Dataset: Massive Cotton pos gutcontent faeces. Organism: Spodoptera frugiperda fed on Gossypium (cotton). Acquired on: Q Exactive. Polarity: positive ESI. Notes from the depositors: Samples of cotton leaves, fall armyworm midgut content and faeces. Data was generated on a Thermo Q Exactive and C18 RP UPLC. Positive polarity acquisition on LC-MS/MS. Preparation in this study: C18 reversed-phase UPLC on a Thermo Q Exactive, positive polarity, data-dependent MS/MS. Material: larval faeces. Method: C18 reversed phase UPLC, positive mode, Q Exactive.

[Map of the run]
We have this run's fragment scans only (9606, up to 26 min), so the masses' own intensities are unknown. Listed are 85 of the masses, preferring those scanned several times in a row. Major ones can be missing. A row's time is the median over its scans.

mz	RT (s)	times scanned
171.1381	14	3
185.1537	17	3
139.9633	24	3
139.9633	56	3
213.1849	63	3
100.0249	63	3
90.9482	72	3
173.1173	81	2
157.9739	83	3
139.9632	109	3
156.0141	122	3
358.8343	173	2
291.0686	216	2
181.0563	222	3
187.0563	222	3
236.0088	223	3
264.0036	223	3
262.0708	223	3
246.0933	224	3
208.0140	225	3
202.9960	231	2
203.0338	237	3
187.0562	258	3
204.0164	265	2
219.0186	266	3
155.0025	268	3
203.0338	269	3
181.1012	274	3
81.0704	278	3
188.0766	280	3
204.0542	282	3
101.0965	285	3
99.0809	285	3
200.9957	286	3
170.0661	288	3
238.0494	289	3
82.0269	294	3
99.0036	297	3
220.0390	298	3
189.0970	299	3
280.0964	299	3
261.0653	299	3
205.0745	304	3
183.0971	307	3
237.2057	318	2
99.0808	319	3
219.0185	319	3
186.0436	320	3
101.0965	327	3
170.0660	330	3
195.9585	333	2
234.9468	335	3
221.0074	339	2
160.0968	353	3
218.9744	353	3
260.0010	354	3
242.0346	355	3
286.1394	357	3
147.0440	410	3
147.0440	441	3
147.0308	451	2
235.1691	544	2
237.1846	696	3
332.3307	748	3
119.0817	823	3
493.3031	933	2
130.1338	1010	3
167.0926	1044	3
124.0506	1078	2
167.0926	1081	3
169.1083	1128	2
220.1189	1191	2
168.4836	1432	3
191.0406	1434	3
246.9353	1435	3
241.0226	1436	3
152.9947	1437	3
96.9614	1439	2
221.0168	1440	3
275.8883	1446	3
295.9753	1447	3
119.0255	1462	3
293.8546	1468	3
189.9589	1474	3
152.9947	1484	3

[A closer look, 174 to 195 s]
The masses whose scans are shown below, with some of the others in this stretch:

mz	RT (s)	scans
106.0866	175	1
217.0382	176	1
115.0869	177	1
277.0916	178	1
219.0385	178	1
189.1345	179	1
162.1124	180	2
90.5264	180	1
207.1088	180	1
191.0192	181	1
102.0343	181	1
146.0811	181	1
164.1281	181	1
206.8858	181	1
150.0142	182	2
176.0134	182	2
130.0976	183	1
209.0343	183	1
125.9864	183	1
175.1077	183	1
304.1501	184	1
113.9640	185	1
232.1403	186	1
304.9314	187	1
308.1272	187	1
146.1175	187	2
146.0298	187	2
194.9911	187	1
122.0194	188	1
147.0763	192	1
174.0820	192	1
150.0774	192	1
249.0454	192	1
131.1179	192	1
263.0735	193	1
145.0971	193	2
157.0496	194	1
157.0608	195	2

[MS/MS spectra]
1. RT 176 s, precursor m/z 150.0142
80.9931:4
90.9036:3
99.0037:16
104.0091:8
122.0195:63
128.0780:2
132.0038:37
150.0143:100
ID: Precursor loses H2O to 132.0038, CO to 122.0195, CH2O2 to 104.0091. No formula scored well. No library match.

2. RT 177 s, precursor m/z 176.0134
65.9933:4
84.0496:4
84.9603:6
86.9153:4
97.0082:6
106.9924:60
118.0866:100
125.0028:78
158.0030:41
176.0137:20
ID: Precursor loses H2O to 158.0030. No formula scored well. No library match.

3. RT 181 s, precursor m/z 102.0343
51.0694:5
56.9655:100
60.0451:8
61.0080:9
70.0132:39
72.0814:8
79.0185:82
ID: No formula scored well. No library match.

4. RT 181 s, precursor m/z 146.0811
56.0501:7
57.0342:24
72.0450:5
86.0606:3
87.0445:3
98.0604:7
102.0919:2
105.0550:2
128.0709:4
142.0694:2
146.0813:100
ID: Ion formula C6H12NO3+; adduct and structure open. Estimated probability 1.00.
Peak formulas, by exact mass: 56.0501: C3H6N+ (C3H6O3 lost) | 57.0342: C3H5O+ (C3H7NO2 lost) | 72.0450: C3H6NO+ (C3H6O2 lost) | 86.0606: C4H8NO+ (C2H4O2 lost) | 87.0445: C4H7O2+ (C2H5NO lost) | 98.0604: C5H8NO+ (CH4O2 lost) | 102.0919: C5H12NO+ (CO2 lost) | 105.0550: C4H9O3+ (C2H3N lost) | 128.0709: C6H10NO2+ (H2O lost) | 146.0813: precursor

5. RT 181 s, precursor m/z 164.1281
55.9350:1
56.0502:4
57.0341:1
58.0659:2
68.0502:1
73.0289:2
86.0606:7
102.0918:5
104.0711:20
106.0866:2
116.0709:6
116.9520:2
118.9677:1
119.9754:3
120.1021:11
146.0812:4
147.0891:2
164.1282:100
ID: Ion formula C7H18NO3+; adduct and structure open. Estimated probability 0.95.
Peak formulas, by exact mass: 56.0502: C3H6N+ | 57.0341: C3H5O+ | 58.0659: C3H8N+ | 68.0502: C4H6N+ | 73.0289: C3H5O2+ | 86.0606: C4H8NO+ | 102.0918: C5H12NO+ (C2H6O2 lost) | 104.0711: C4H10NO2+ (C3H8O lost) | 106.0866: C4H12NO2+ (C3H6O lost) | 116.0709: C5H10NO2+ | 120.1021: C5H14NO2+ (C2H4O lost) | 164.1282: precursor

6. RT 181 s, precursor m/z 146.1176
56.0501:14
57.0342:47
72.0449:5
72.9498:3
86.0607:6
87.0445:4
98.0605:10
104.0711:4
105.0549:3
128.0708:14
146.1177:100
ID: Ion formula C7H16NO2+; adduct and structure open. Estimated probability 1.00.
Peak formulas, by exact mass: 56.0501: C3H6N+ (C4H10O2 lost) | 57.0342: C3H5O+ (C4H11NO lost) | 72.0449: C3H6NO+ (C4H10O lost) | 86.0607: C4H8NO+ (C3H8O lost) | 87.0445: C4H7O2+ (C3H9N lost) | 98.0605: C5H8NO+ | 104.0711: C4H10NO2+ (C3H6 lost) | 146.1177: precursor

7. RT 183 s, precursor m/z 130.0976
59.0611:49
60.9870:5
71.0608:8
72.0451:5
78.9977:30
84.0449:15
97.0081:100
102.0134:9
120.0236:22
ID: Ion formula C5H12N3O+; adduct and structure open. A better scan would help confirm this. Much of the strong signal is not assigned to this ion.

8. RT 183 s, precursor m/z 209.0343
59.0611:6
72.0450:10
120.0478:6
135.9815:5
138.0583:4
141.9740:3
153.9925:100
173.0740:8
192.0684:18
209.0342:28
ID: Small ions: 72.0450 C3H6NO+, 59.0611 C2H7N2+. No formula scored well. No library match.

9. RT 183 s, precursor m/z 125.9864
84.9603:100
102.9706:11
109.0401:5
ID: Likely calcium adduct ion: CaC3H4NO2+. A better scan would help confirm this. Estimated probability 0.84.

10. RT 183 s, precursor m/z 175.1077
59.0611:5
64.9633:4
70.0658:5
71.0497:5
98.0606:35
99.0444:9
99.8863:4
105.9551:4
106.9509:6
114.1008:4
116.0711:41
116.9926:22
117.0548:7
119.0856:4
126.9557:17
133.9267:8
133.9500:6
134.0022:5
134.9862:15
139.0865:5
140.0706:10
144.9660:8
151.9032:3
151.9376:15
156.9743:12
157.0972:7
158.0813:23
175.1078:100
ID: C7H15N2O3+; most likely C7H14N2O3 as [M+H]+. No structure assigned. Estimated probability 0.83.
Peak formulas, by exact mass: 59.0611: C2H7N2+ | 70.0658: C4H8N+ | 71.0497: C4H7O+ | 98.0606: C5H8NO+ (C2H7NO2 lost) | 99.0444: C5H7O2+ (C2H8N2O lost) | 116.0711: C5H10NO2+ (C2H5NO lost) | 117.0548: C5H9O3+ (C2H6N2 lost) | 139.0865: C7H11N2O+ (2 H2O lost) | 140.0706: C7H10NO2+ (H2O + NH3 lost) | 157.0972: C7H13N2O2+ (H2O lost) | 158.0813: C7H12NO3+ (NH3 lost) | 175.1078: precursor

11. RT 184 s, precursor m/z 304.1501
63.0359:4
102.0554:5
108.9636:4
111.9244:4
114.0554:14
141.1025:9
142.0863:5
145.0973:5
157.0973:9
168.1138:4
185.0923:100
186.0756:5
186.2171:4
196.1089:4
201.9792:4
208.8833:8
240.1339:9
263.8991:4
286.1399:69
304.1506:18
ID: [M+H]+ of C12H21N3O6, probably Nicotianamine, NC(CCNC(CCN1CCC1C(=O)O)C(=O)O)C(=O)O. Estimated probability 0.74. Likely class: Carboxylic acids and derivatives.
Structure candidates for C12H21N3O6 [M+H]+, most likely first: 74% Nicotianamine, NC(CCNC(CCN1CCC1C(=O)O)C(=O)O)C(=O)O | 26% none of these
Peak formulas, by exact mass: 102.0554: C4H8NO2+ | 114.0554: C5H8NO2+ | 141.1025: C7H13N2O+ | 142.0863: C7H12NO2+ | 145.0973: C6H13N2O2+ | 157.0973: C7H13N2O2+ | 168.1138: C8H14N3O+ | 185.0923: C8H13N2O3+ | 196.1089: C9H14N3O2+ | 286.1399: C12H20N3O5+ (H2O lost) | 304.1506: precursor

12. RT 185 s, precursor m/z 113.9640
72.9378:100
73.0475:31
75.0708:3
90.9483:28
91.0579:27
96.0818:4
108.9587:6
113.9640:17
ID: Likely iron adduct ion: FeC2H4NO+. Estimated probability 0.97.

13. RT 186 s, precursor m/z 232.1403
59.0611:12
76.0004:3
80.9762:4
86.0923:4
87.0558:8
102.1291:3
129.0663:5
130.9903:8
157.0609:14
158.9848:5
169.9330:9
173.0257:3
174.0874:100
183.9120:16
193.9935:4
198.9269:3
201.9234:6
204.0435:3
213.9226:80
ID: Small ions: 174.0874 C6H12N3O3+, 157.0609 C6H9N2O3+, 87.0558 C3H7N2O+, 59.0611 C2H7N2+. No formula scored well. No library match.

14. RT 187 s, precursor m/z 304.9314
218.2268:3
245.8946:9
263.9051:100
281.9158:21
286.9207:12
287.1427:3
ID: Likely inorganic or metal-containing ion. Estimated probability 0.80.

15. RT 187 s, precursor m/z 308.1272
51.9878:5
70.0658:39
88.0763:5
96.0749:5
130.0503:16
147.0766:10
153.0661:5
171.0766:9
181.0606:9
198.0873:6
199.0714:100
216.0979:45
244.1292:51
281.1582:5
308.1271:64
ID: Ranked ion formulas (unconfirmed): C11H22N3O5S+ 0.72. The first would be C11H21N3O5S as [M+H]+. Assuming C11H22N3O5S+: assigned product ions: 244.1292 C10H18N3O4+, 216.0979 C8H14N3O4+, 199.0714 C8H11N2O4+, 198.0873 C8H12N3O3+, 181.0606 C8H9N2O3+, 171.0766 C7H11N2O3+, 153.0661 C7H9N2O2+, 147.0766 C5H11N2O3+, 130.0503 C5H8NO3+, 88.0763 C4H10NO+, 70.0658 C4H8N+. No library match.

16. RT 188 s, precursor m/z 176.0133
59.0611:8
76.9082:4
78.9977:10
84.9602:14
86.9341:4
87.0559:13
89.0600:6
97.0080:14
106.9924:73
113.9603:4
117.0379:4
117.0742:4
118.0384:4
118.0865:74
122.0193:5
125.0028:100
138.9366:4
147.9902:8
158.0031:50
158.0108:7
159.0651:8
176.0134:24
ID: Precursor loses H2O to 158.0031. No formula scored well. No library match.

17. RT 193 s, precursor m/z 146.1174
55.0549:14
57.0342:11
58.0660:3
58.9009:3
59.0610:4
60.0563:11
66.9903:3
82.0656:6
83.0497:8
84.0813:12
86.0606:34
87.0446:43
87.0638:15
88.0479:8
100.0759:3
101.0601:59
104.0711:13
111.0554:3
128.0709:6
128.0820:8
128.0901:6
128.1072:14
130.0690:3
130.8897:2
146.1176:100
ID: Ion formula C7H16NO2+; adduct and structure open. Estimated probability 1.00.
Peak formulas, by exact mass: 55.0549: C4H7+ (C3H9NO2 lost) | 57.0342: C3H5O+ (C4H11NO lost) | 58.0660: C3H8N+ (C4H8O2 lost) | 82.0656: C5H8N+ | 83.0497: C5H7O+ | 84.0813: C5H10N+ (C2H6O2 lost) | 86.0606: C4H8NO+ (C3H8O lost) | 87.0446: C4H7O2+ (C3H9N lost) | 100.0759: C5H10NO+ (C2H6O lost) | 101.0601: C5H9O2+ (C2H7N lost) | 104.0711: C4H10NO2+ (C3H6 lost) | 128.1072: C7H14NO+ (H2O lost) | 146.1176: precursor

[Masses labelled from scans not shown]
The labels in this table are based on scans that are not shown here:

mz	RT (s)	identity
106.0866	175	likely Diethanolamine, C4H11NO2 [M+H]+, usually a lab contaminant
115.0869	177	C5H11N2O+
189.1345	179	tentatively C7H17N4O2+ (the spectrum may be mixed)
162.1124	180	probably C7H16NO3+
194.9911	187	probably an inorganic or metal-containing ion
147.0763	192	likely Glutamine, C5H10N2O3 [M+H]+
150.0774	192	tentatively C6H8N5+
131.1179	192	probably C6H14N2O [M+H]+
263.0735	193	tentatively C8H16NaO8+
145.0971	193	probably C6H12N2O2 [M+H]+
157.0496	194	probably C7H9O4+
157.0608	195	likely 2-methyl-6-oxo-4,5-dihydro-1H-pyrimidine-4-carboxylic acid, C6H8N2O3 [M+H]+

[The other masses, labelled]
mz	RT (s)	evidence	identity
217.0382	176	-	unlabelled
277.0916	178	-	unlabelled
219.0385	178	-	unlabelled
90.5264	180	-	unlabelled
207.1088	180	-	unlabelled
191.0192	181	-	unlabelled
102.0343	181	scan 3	unlabelled
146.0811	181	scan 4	C6H12NO3+
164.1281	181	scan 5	C7H18NO3+
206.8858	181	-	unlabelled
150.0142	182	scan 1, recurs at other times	unlabelled (perhaps background, or a peak's tail)
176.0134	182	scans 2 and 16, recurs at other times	unlabelled (perhaps background, or a peak's tail)
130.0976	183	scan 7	probably C5H12N3O+ (the spectrum may be mixed)
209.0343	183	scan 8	unlabelled
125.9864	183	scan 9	probably a calcium adduct ion
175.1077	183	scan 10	probably C7H14N2O3 [M+H]+
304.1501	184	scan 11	likely Nicotianamine, C12H21N3O6 [M+H]+
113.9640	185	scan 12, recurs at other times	probably an iron adduct ion (perhaps background, or a peak's tail)
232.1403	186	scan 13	unlabelled
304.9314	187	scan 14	probably an inorganic or metal-containing ion
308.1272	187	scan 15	unlabelled
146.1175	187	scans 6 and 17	C7H16NO2+
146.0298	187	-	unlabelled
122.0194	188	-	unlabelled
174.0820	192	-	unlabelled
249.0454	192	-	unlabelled